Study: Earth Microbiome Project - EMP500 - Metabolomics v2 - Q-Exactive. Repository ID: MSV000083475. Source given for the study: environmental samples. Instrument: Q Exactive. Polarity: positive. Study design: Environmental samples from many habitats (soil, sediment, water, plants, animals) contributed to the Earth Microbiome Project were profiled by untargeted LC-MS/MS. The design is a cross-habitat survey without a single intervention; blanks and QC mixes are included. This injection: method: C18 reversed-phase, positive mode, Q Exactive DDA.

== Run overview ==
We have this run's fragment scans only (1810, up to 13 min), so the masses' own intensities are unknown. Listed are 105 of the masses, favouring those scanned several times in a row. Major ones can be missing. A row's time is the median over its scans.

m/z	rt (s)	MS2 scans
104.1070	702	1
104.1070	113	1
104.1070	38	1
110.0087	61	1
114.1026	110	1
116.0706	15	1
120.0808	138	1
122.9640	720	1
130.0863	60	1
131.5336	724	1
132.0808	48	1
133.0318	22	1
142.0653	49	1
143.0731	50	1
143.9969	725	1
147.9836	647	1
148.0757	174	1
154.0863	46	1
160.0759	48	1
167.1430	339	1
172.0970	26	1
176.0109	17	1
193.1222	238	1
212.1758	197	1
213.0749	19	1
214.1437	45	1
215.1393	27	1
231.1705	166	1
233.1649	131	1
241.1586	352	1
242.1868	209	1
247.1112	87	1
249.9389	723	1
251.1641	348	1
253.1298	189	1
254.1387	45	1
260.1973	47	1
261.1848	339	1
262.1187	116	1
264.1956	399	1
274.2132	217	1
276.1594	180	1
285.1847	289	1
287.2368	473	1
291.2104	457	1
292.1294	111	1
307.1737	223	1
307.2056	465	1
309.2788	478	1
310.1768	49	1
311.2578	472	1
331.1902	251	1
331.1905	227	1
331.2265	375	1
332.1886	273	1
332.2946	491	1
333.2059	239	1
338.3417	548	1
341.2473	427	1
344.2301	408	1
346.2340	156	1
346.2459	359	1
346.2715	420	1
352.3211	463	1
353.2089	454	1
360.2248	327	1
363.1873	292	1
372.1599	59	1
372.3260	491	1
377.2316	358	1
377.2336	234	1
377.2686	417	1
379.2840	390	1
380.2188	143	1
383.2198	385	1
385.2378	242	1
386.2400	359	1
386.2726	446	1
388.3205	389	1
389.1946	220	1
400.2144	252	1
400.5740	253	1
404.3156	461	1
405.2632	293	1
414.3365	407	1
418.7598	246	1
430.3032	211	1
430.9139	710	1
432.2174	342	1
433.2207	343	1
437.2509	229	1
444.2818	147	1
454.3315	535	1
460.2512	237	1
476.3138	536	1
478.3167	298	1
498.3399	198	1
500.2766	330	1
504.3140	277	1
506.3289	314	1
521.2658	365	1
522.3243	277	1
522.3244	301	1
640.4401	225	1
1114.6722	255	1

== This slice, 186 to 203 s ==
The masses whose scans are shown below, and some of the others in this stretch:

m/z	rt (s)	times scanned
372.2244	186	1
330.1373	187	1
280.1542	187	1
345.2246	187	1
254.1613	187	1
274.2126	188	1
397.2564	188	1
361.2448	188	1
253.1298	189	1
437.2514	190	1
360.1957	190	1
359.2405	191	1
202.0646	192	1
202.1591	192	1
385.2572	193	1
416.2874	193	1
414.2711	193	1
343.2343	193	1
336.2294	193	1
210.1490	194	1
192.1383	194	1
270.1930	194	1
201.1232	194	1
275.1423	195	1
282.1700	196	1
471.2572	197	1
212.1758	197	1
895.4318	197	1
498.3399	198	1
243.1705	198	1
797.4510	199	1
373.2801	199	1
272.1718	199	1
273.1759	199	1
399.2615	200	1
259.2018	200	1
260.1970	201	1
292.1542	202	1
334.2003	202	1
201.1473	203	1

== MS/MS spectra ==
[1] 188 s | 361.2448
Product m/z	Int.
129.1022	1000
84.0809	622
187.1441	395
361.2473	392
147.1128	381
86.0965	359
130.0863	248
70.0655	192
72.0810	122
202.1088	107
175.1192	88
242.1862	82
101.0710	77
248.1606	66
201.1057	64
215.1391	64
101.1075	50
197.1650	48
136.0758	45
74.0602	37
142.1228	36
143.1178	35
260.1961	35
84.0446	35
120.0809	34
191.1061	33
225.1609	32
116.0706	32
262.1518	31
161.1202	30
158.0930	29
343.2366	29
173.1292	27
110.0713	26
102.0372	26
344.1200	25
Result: [M+H]+ of C16H32N4O5; a weak lead is threonylisoleucyllysine, CCC(C)C(NC(=O)C(N)C(C)O)C(=O)NC(CCCCN)C(=O)O or something close to it. Class: Polypeptides.
Structure candidates for C16H32N4O5 [M+H]+, most likely first: threonylisoleucyllysine, CCC(C)C(NC(=O)C(N)C(C)O)C(=O)NC(CCCCN)C(=O)O (0.11); threonylleucyllysine, CC(C)CC(NC(=O)C(N)C(C)O)C(=O)NC(CCCCN)C(=O)O (0.09); something else (0.80)
Peaks: 361.2473 = C16H33N4O5+ (precursor); 248.1606 = C10H22N3O4+; 242.1862 = C12H24N3O2+; 215.1391 = C10H19N2O3+; 197.1650 = C11H21N2O+; 187.1441 = C9H19N2O2+; 175.1192 = C6H15N4O2+; 147.1128 = C6H15N2O2+; 136.0758 = C8H10NO+; 130.0863 = C6H12NO2+; 129.1022 = C6H13N2O+; 101.1075 = C5H13N2+; 101.0710 = C4H9N2O+; 86.0965 = C5H12N+; 84.0809 = C5H10N+; 72.0810 = C4H10N+; 70.0655 = C4H8N+

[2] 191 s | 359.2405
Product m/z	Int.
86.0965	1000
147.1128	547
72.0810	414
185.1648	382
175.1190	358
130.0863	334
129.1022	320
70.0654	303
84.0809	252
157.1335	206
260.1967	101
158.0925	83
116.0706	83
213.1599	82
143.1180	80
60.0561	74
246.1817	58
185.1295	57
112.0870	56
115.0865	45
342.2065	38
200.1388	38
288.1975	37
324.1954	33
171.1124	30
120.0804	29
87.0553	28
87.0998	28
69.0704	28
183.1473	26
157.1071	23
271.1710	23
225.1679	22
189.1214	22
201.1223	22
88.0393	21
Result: C15H31N6O4+; most likely C15H30N6O4 as [M+H]+. No structure assigned. Class: Polypeptides.
Structure candidates for C15H30N6O4 [M+H]+, most likely first: leucylalanylarginine, CC(C)CC(N)C(=O)NC(C)C(=O)NC(CCCN=C(N)N)C(=O)O (0.06); alanylleucylarginine, CC(C)CC(NC(=O)C(C)N)C(=O)NC(CCCN=C(N)N)C(=O)O (0.05); something else (0.89)
Peaks: 260.1967 = C12H26N3O3+; 246.1817 = C11H24N3O3+; 213.1599 = C11H21N2O2+; 185.1648 = C10H21N2O+; 175.1190 = C6H15N4O2+; 158.0925 = C6H12N3O2+; 157.1335 = C8H17N2O+; 147.1128 = C6H15N2O2+; 143.1180 = C7H15N2O+; 130.0863 = C6H12NO2+; 129.1022 = C6H13N2O+; 116.0706 = C5H10NO2+; 115.0865 = C5H11N2O+; 112.0870 = C5H10N3+; 86.0965 = C5H12N+; 84.0809 = C5H10N+; 72.0810 = C4H10N+; 70.0654 = C4H8N+

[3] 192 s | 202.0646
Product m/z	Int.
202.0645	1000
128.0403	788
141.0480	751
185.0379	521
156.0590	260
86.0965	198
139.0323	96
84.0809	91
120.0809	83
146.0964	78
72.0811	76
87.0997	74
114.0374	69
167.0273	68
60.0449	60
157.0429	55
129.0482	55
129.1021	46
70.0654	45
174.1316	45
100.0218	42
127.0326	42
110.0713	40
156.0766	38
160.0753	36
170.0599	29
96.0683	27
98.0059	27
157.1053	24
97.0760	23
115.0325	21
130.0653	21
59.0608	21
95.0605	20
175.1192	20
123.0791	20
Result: Tentatively Ovothiol A, Cn1cnc(S)c1CC(N)C(=O)O (C7H11N3O2S, [M+H]+).
Structure candidates for C7H11N3O2S [M+H]+, most likely first: Ovothiol A, Cn1cnc(S)c1CC(N)C(=O)O (0.52); Cn1cnc(CC(N)C(=O)O)c1S (0.09); Cn1c(CC(N)C(=O)O)c[nH]c1=S (0.05); something else (0.34)
Peaks: 202.0645 = C7H12N3O2S+ (precursor); 185.0379 = C7H9N2O2S+; 167.0273 = C7H7N2OS+; 157.0429 = C6H9N2OS+; 156.0766 = C6H10N3O2+; 156.0590 = C6H10N3S+; 141.0480 = C6H9N2S+; 139.0323 = C6H7N2S+; 129.0482 = C5H9N2S+; 127.0326 = C5H7N2S+; 114.0374 = C5H8NS+; 110.0713 = C5H8N3+; 100.0218 = C4H6NS+; 86.0965 = C5H12N+; 84.0809 = C5H10N+; 72.0811 = C4H10N+; 70.0654 = C4H8N+; 60.0449 = C2H6NO+

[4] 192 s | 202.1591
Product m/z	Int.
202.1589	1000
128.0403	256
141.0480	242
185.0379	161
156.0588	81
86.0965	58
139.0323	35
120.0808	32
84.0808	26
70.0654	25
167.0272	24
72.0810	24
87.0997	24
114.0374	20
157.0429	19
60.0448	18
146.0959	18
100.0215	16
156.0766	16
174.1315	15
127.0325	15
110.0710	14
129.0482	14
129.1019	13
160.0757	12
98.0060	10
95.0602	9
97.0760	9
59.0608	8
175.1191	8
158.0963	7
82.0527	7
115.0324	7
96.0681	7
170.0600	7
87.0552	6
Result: Low-mass fragments fit 146.0959 C10H12N+, 120.0808 C8H10N+, 84.0808 C5H10N+, 72.0810 C4H10N+, 70.0654 C4H8N+.

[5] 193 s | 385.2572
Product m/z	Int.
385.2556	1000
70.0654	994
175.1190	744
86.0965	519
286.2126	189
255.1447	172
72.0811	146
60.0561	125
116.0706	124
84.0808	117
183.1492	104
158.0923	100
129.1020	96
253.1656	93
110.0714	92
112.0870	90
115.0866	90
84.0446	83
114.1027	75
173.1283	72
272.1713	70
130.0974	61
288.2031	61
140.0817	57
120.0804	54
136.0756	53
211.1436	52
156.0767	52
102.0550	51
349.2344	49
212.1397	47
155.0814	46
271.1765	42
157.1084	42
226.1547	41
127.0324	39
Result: C17H33N6O4+; most likely C17H32N6O4 as [M+H]+. No structure assigned. Class: Polypeptides.
Structure candidates for C17H32N6O4 [M+H]+, most likely first: leucylprolylarginine, CC(C)CC(N)C(=O)N1CCCC1C(=O)NC(CCCN=C(N)N)C(=O)O (0.18); Ile-Pro-Arg, CCC(C)C(N)C(=O)N1CCCC1C(=O)NC(CCCN=C(N)N)C(=O)O (0.12); something else (0.70)
Peaks: 385.2556 = C17H33N6O4+ (precursor); 349.2344 = C17H29N6O2+; 288.2031 = C12H26N5O3+; 286.2126 = C14H28N3O3+; 272.1713 = C11H22N5O3+; 271.1765 = C12H23N4O3+; 255.1447 = C11H19N4O3+; 253.1656 = C12H21N4O2+; 226.1547 = C11H20N3O2+; 212.1397 = C10H18N3O2+; 211.1436 = C11H19N2O2+; 183.1492 = C10H19N2O+; 175.1190 = C6H15N4O2+; 173.1283 = C8H17N2O2+; 158.0923 = C6H12N3O2+; 157.1084 = C6H13N4O+; 156.0767 = C6H10N3O2+; 155.0814 = C7H11N2O2+; 140.0817 = C6H10N3O+; 136.0756 = C8H10NO+; 130.0974 = C5H12N3O+; 129.1020 = C6H13N2O+; 120.0804 = C8H10N+; 116.0706 = C5H10NO2+; 115.0866 = C5H11N2O+; 114.1027 = C5H12N3+; 112.0870 = C5H10N3+; 110.0714 = C5H8N3+; 102.0550 = C4H8NO2+; 86.0965 = C5H12N+; 84.0808 = C5H10N+; 84.0446 = C4H6NO+; 72.0811 = C4H10N+; 70.0654 = C4H8N+

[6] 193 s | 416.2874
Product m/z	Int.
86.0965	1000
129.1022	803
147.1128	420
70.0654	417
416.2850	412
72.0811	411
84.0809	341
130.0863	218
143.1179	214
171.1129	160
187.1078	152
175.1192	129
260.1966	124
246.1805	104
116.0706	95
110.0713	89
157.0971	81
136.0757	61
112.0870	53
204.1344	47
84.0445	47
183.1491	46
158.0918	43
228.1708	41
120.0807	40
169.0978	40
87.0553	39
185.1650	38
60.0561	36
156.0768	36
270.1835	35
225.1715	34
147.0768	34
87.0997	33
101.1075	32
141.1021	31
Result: C19H38N5O5+; most likely C19H37N5O5 as [M+H]+. No structure assigned. Class: Polypeptides.
Peaks: 416.2850 = C19H38N5O5+ (precursor); 260.1966 = C12H26N3O3+; 246.1805 = C11H24N3O3+; 228.1708 = C11H22N3O2+; 204.1344 = C8H18N3O3+; 187.1078 = C8H15N2O3+; 183.1491 = C10H19N2O+; 175.1192 = C6H15N4O2+; 171.1129 = C8H15N2O2+; 158.0918 = C6H12N3O2+; 157.0971 = C7H13N2O2+; 147.1128 = C6H15N2O2+; 143.1179 = C7H15N2O+; 136.0757 = C8H10NO+; 130.0863 = C6H12NO2+; 129.1022 = C6H13N2O+; 120.0807 = C8H10N+; 116.0706 = C5H10NO2+; 112.0870 = C5H10N3+; 110.0713 = C5H8N3+; 86.0965 = C5H12N+; 84.0809 = C5H10N+; 84.0445 = C4H6NO+; 72.0811 = C4H10N+; 70.0654 = C4H8N+

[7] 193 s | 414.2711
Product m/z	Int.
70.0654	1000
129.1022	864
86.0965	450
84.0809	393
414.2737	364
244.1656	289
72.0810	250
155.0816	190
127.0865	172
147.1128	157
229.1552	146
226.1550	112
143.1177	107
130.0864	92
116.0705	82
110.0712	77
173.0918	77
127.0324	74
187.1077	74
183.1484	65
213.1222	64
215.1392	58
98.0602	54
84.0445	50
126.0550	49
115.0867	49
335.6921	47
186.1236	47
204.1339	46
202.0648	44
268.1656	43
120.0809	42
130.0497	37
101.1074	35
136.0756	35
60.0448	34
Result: C19H36N5O5+; most likely C19H35N5O5 as [M+H]+. No structure assigned.
Structure candidates for C19H35N5O5 [M+H]+, most likely first: CC(C)CC(N)C(=O)NCC(=O)N1CCCC1C(=O)NC(CCCCN)C(=O)O (in silico) (0.13); CCC(C)C(N)C(=O)NCC(=O)N1CCCC1C(=O)NC(CCCCN)C(=O)O (in silico) (0.06); something else (0.81)
Peaks: 414.2737 = C19H36N5O5+ (precursor); 268.1656 = C13H22N3O3+; 244.1656 = C11H22N3O3+; 229.1552 = C11H21N2O3+; 226.1550 = C11H20N3O2+; 215.1392 = C10H19N2O3+; 204.1339 = C8H18N3O3+; 202.0648 = C15H8N+; 187.1077 = C8H15N2O3+; 186.1236 = C8H16N3O2+; 183.1484 = C10H19N2O+; 173.0918 = C7H13N2O3+; 155.0816 = C7H11N2O2+; 147.1128 = C6H15N2O2+; 143.1177 = C7H15N2O+; 130.0864 = C6H12NO2+; 129.1022 = C6H13N2O+; 127.0865 = C6H11N2O+; 126.0550 = C6H8NO2+; 120.0809 = C8H10N+; 116.0705 = C5H10NO2+; 115.0867 = C5H11N2O+; 110.0712 = C5H8N3+; 98.0602 = C5H8NO+; 86.0965 = C5H12N+; 84.0809 = C5H10N+; 84.0445 = C4H6NO+; 72.0810 = C4H10N+; 70.0654 = C4H8N+

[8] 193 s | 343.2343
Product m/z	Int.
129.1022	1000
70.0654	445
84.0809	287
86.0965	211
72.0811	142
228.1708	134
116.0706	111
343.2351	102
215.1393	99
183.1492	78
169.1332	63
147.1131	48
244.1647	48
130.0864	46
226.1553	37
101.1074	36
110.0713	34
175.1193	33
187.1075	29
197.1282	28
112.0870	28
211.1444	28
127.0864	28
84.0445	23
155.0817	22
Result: Comes out with scan 1, and together they fit one molecule, C16H32N4O5, as [M+H]+ there and [M+H-H2O]+ here. The ion is then C16H31N4O4+.
Structure candidates for C16H30N4O4 [M+H]+, most likely first: Lys-Val-Pro, CC(C)C(NC(=O)C(N)CCCCN)C(=O)N1CCCC1C(=O)O (0.38); Val-Lys-Pro, CC(C)C(N)C(=O)NC(CCCCN)C(=O)N1CCCC1C(=O)O (0.03); something else (0.59)
Peaks: 343.2351 = C16H31N4O4+ (precursor); 244.1647 = C11H22N3O3+; 228.1708 = C11H22N3O2+; 215.1393 = C10H19N2O3+; 183.1492 = C10H19N2O+; 169.1332 = C9H17N2O+; 147.1131 = C6H15N2O2+; 130.0864 = C6H12NO2+; 129.1022 = C6H13N2O+; 116.0706 = C5H10NO2+; 86.0965 = C5H12N+; 84.0809 = C5H10N+; 72.0811 = C4H10N+; 70.0654 = C4H8N+

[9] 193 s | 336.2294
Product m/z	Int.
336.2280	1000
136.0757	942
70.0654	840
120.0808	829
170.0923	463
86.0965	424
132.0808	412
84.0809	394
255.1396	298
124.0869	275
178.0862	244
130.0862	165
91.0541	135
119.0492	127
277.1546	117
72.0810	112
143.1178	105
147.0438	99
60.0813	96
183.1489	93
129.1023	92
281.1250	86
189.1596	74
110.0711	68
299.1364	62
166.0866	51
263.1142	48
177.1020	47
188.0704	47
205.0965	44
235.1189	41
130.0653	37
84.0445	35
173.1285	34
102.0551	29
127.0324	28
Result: Low-mass fragments fit 170.0923 C7H12N3O2+, 166.0866 C9H12NO2+, 143.1178 C7H15N2O+, 136.0757 C8H10NO+, 132.0808 C9H10N+, 130.0862 C6H12NO2+, 129.1023 C6H13N2O+, 124.0869 C6H10N3+, 120.0808 C8H10N+, 110.0711 C5H8N3+, 91.0541 C7H7+, 86.0965 C5H12N+, 84.0809 C5H10N+, 72.0810 C4H10N+, 70.0654 C4H8N+, 60.0813 C3H10N+. Commonly read as 136.0757 (tyrosine immonium), 120.0808 (phenylalanine immonium), 86.0965 (leucine or isoleucine immonium), though other structures fit.

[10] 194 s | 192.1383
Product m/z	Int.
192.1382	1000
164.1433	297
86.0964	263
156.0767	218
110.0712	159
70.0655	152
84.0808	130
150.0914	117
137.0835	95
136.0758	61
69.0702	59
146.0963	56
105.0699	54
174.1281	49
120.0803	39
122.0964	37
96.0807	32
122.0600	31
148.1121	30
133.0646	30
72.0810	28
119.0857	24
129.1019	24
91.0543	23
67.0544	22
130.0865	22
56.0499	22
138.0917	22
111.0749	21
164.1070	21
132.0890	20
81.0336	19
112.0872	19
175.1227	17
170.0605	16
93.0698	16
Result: The ion is C12H18NO+.
Peaks: 192.1382 = C12H18NO+ (precursor); 174.1281 = C12H16N+; 164.1433 = C11H18N+; 164.1070 = C10H14NO+; 150.0914 = C9H12NO+; 148.1121 = C10H14N+; 146.0963 = C10H12N+; 138.0917 = C8H12NO+; 137.0835 = C8H11NO+•; 136.0758 = C8H10NO+; 133.0646 = C9H9O+; 122.0964 = C8H12N+; 122.0600 = C7H8NO+; 120.0803 = C8H10N+; 119.0857 = C9H11+; 105.0699 = C8H9+; 96.0807 = C6H10N+; 93.0698 = C7H9+; 91.0543 = C7H7+; 86.0964 = C5H12N+; 84.0808 = C5H10N+; 81.0336 = C5H5O+; 72.0810 = C4H10N+; 70.0655 = C4H8N+; 69.0702 = C5H9+; 67.0544 = C5H7+; 56.0499 = C3H6N+

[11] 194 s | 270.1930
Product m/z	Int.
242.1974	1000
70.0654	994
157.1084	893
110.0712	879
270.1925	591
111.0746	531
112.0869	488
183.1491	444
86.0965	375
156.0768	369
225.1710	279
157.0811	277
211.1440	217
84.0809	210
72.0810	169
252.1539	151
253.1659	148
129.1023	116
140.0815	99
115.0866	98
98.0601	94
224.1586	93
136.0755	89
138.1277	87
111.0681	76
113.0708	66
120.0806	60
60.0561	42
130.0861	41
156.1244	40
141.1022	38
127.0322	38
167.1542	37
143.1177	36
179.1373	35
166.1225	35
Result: [M+H-H2O]+ of C12H25N5O3; a weak lead is CCC(C)C(NC(=O)C(N)CCCN=C(N)N)C(=O)O or something close to it. Class: Carboxylic acids and derivatives.
Peaks: 270.1925 = C12H24N5O2+ (precursor); 253.1659 = C12H21N4O2+; 242.1974 = C11H24N5O+; 225.1710 = C11H21N4O+; 211.1440 = C11H19N2O2+; 183.1491 = C10H19N2O+; 157.1084 = C6H13N4O+; 156.0768 = C6H10N3O2+; 140.0815 = C6H10N3O+; 138.1277 = C9H16N+; 136.0755 = C8H10NO+; 130.0861 = C6H12NO2+; 129.1023 = C6H13N2O+; 120.0806 = C8H10N+; 115.0866 = C5H11N2O+; 113.0708 = C5H9N2O+; 112.0869 = C5H10N3+; 110.0712 = C5H8N3+; 98.0601 = C5H8NO+; 86.0965 = C5H12N+; 84.0809 = C5H10N+; 72.0810 = C4H10N+; 70.0654 = C4H8N+

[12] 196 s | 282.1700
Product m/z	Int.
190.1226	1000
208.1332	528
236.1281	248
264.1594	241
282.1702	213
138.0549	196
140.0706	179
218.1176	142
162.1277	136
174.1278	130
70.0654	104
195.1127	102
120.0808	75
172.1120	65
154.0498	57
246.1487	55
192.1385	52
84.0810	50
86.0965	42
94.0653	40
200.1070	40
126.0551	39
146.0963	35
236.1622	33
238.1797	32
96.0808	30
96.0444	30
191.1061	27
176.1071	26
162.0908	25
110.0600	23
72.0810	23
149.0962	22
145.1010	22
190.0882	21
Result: The ion is C15H24NO4+.
Peaks: 282.1702 = C15H24NO4+ (precursor); 264.1594 = C15H22NO3+; 246.1487 = C15H20NO2+; 236.1281 = C13H18NO3+; 218.1176 = C13H16NO2+; 208.1332 = C12H18NO2+; 192.1385 = C12H18NO+; 190.1226 = C12H16NO+; 174.1278 = C12H16N+; 172.1120 = C12H14N+; 162.1277 = C11H16N+; 154.0498 = C7H8NO3+; 140.0706 = C7H10NO2+; 138.0549 = C7H8NO2+; 120.0808 = C8H10N+; 86.0965 = C5H12N+; 84.0810 = C5H10N+; 70.0654 = C4H8N+

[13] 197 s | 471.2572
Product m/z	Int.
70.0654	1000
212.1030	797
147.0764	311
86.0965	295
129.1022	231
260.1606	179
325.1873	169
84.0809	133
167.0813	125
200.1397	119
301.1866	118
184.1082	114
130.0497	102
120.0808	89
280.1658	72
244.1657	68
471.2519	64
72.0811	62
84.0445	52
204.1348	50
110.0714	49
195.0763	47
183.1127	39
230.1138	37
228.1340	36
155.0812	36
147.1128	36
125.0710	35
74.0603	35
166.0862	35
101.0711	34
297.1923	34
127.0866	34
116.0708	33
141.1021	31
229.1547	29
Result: C20H35N6O7+; most likely C20H34N6O7 as [M+H]+. No structure assigned. Class: Polypeptides.
Structure candidates for C20H34N6O7 [M+H]+, most likely first: CCC(C)C(NC(=O)C(CC(N)=O)NC(=O)C1CCCN1)C(=O)NC(CCC(N)=O)C(=O)O (in silico) (0.07); CC(C)CC(NC(=O)C(CC(N)=O)NC(=O)C1CCCN1)C(=O)NC(CCC(N)=O)C(=O)O (in silico) (0.04); something else (0.89)
Peaks: 471.2519 = C20H35N6O7+ (precursor); 325.1873 = C15H25N4O4+; 301.1866 = C13H25N4O4+; 280.1658 = C14H22N3O3+; 260.1606 = C11H22N3O4+; 244.1657 = C11H22N3O3+; 212.1030 = C9H14N3O3+; 204.1348 = C8H18N3O3+; 200.1397 = C9H18N3O2+; 195.0763 = C9H11N2O3+; 184.1082 = C8H14N3O2+; 167.0813 = C8H11N2O2+; 147.0764 = C5H11N2O3+; 130.0497 = C5H8NO3+; 129.1022 = C6H13N2O+; 120.0808 = C8H10N+; 110.0714 = C5H8N3+; 86.0965 = C5H12N+; 84.0809 = C5H10N+; 84.0445 = C4H6NO+; 72.0811 = C4H10N+; 70.0654 = C4H8N+

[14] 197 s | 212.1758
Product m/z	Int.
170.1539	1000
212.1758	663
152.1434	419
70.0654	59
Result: C11H22N3O+; most likely C11H21N3O as [M+H]+. No structure assigned.
Peaks: 212.1758 = C11H22N3O+ (precursor); 170.1539 = C10H20NO+; 152.1434 = C10H18N+; 70.0654 = C4H8N+

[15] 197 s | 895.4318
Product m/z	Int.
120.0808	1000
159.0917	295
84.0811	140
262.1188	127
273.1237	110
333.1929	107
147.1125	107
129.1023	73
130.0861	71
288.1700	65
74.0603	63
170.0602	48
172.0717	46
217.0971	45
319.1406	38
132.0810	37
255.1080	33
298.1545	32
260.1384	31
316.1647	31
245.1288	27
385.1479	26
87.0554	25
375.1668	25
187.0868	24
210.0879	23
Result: Low-mass fragments fit 159.0917 C10H11N2+, 147.1125 C6H15N2O2+, 130.0861 C6H12NO2+, 129.1023 C6H13N2O+, 120.0808 C8H10N+, 84.0811 C5H10N+, 74.0603 C3H8NO+. Commonly read as 159.0917 (tryptophan immonium), 120.0808 (phenylalanine immonium), though other structures fit.

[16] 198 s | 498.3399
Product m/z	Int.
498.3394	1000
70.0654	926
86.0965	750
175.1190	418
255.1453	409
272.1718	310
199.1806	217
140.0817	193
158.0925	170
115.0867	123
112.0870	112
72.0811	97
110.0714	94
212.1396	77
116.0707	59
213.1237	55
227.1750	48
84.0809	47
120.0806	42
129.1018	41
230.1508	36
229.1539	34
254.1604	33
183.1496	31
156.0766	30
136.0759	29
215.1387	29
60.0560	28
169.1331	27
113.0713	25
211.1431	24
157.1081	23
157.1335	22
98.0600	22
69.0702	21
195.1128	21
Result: The ion is C23H44N7O5+. Class: Polypeptides.
Peaks: 498.3394 = C23H44N7O5+ (precursor); 272.1718 = C11H22N5O3+; 255.1453 = C11H19N4O3+; 227.1750 = C12H23N2O2+; 213.1237 = C10H17N2O3+; 212.1396 = C10H18N3O2+; 199.1806 = C11H23N2O+; 175.1190 = C6H15N4O2+; 158.0925 = C6H12N3O2+; 140.0817 = C6H10N3O+; 129.1018 = C6H13N2O+; 120.0806 = C8H10N+; 116.0707 = C5H10NO2+; 115.0867 = C5H11N2O+; 112.0870 = C5H10N3+; 110.0714 = C5H8N3+; 86.0965 = C5H12N+; 84.0809 = C5H10N+; 72.0811 = C4H10N+; 70.0654 = C4H8N+

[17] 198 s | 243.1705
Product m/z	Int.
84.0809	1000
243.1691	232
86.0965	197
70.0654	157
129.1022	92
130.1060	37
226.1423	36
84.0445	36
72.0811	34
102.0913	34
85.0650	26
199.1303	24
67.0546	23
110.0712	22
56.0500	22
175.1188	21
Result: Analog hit: ValylIsoleucine | CCC(C)C(NC(=O)C(N)C(C)C)C(=O)O | [M+H]+ | delta +12.0000 | +C. So [M+H]+ of C12H22N2O3. The scaffold is a hypothesis.
Peaks: 243.1691 = C12H23N2O3+ (precursor); 129.1022 = C6H13N2O+; 86.0965 = C5H12N+; 84.0809 = C5H10N+; 72.0811 = C4H10N+; 70.0654 = C4H8N+; 67.0546 = C5H7+

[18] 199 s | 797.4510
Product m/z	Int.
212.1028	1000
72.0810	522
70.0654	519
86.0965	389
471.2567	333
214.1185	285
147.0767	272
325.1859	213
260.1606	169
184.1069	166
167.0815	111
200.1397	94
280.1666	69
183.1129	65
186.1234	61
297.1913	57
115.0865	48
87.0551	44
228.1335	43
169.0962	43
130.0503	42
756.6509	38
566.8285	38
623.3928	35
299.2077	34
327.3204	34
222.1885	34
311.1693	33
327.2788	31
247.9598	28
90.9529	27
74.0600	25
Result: C35H61N10O11+; most likely C35H60N10O11 as [M+H]+. No structure assigned.
Peaks: 260.1606 = C11H22N3O4+; 228.1335 = C10H18N3O3+; 214.1185 = C9H16N3O3+; 212.1028 = C9H14N3O3+; 200.1397 = C9H18N3O2+; 186.1234 = C8H16N3O2+; 184.1069 = C6H12N6O+•; 183.1129 = C9H15N2O2+; 167.0815 = C8H11N2O2+; 147.0767 = C5H11N2O3+; 130.0503 = C5H8NO3+; 115.0865 = C5H11N2O+; 87.0551 = C3H7N2O+; 86.0965 = C5H12N+; 72.0810 = C4H10N+; 70.0654 = C4H8N+

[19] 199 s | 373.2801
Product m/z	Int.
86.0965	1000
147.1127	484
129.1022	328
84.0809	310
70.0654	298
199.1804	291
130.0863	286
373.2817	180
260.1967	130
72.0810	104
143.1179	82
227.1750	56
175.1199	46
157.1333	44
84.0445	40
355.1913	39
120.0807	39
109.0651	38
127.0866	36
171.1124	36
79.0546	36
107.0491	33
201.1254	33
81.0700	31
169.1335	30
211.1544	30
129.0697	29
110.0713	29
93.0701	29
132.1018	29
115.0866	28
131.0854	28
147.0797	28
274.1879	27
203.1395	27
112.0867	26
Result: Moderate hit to isoleucylisoleucyllysine, CCC(C)C(N)C(=O)NC(C(=O)NC(CCCCN)C(=O)O)C(C)CC; C18H36N4O4 as [M+H]+. The formula is firmer than the structure. Class: Organic Polymers / Polypeptides.
Peaks: 373.2817 = C18H37N4O4+ (precursor); 260.1967 = C12H26N3O3+; 227.1750 = C12H23N2O2+; 199.1804 = C11H23N2O+; 147.1127 = C6H15N2O2+; 131.0854 = C10H11+; 130.0863 = C6H12NO2+; 129.1022 = C6H13N2O+; 120.0807 = C8H10N+; 110.0713 = C5H8N3+; 86.0965 = C5H12N+; 84.0809 = C5H10N+; 84.0445 = C4H6NO+; 72.0810 = C4H10N+; 70.0654 = C4H8N+

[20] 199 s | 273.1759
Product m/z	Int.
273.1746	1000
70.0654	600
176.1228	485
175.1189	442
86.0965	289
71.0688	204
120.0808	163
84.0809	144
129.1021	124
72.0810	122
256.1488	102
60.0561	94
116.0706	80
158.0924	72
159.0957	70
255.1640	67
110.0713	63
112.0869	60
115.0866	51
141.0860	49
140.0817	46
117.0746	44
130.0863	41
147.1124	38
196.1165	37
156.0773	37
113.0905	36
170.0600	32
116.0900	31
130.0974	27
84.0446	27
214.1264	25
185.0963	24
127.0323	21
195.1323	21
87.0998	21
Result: Mass differences fit NH3 to 256.1488. Low-mass fragments fit 140.0817 C6H10N3O+, 129.1021 C6H13N2O+, 115.0866 C5H11N2O+, 112.0869 C5H10N3+, 110.0713 C5H8N3+, 86.0965 C5H12N+, 84.0809 C5H10N+, 72.0810 C4H10N+, 70.0654 C4H8N+. Commonly read as 86.0965 (leucine or isoleucine immonium), 84.0809 (lysine or pipecolate immonium), 70.0654 (proline immonium), though other structures fit.

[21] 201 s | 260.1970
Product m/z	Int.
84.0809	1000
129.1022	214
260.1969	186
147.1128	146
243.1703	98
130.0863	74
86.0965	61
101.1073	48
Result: [M+H]+ of H-Lys-Leu-OH (C12H25N3O3); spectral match. CC(C)CC(NC(=O)C(N)CCCCN)C(=O)O Isomers are not excluded.
Peaks: 260.1969 = C12H26N3O3+ (precursor); 243.1703 = C12H23N2O3+; 147.1128 = C6H15N2O2+; 130.0863 = C6H12NO2+; 129.1022 = C6H13N2O+; 101.1073 = C5H13N2+; 86.0965 = C5H12N+; 84.0809 = C5H10N+

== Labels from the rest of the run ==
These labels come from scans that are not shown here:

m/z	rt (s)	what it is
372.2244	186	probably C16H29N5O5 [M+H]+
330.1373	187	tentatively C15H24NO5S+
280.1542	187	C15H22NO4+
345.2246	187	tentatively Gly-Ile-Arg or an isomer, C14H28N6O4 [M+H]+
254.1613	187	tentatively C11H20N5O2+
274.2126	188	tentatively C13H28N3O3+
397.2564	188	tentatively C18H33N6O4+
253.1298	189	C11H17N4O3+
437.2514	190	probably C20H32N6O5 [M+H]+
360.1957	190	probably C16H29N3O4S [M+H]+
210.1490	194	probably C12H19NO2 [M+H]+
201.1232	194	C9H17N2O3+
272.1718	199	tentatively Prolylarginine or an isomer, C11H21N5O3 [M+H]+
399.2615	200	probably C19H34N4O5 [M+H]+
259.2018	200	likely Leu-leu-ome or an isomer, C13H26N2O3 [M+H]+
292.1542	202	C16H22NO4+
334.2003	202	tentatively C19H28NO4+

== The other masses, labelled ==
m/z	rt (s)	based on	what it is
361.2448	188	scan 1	tentatively threonylisoleucyllysine or an isomer, C16H32N4O5 [M+H]+
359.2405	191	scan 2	probably C15H30N6O4 [M+H]+
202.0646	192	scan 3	tentatively Ovothiol A, C7H11N3O2S [M+H]+
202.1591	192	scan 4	not assigned
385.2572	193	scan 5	probably C17H32N6O4 [M+H]+
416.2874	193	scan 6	probably C19H37N5O5 [M+H]+
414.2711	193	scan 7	probably C19H35N5O5 [M+H]+
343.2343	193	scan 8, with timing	probably [M+H-H2O]+ of the molecule that gives 361.2448 (tentatively threonylisoleucyllysine or an isomer)
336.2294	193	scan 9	not assigned
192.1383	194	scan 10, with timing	probably [M+H-H2O]+ of the molecule that gives 210.1490 (C12H19NO2)
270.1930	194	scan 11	tentatively CCC(C)C(NC(=O)C(N)CCCN=C(N)N)C(=O)O or an isomer, C12H25N5O3 [M+H-H2O]+
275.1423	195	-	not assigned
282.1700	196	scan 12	C15H24NO4+
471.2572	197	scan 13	probably C20H34N6O7 [M+H]+
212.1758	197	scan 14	probably C11H21N3O [M+H]+
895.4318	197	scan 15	not assigned
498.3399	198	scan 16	C23H44N7O5+
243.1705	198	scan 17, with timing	probably [M+H-NH3]+ of the molecule that gives 260.1970 (putatively H-Lys-Leu-OH or an isomer)
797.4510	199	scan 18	probably C35H60N10O11 [M+H]+
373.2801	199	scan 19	tentatively isoleucylisoleucyllysine or an isomer, C18H36N4O4 [M+H]+
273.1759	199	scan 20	not assigned
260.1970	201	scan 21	putatively H-Lys-Leu-OH or an isomer, C12H25N3O3 [M+H]+
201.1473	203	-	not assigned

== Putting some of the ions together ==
- At 188 s, 2 masses probably come from one molecule, tentatively threonylisoleucyllysine or an isomer (C16H32N4O5): 361.2448 [M+H]+ and 343.2343 [M+H-H2O]+.
- At 194 s, 2 masses probably come from one molecule, C12H19NO2: 210.1490 [M+H]+ and 192.1383 [M+H-H2O]+.
- At 201 s, 2 masses probably come from one molecule, putatively H-Lys-Leu-OH or an isomer (C12H25N3O3): 260.1970 [M+H]+ and 243.1705 [M+H-NH3]+.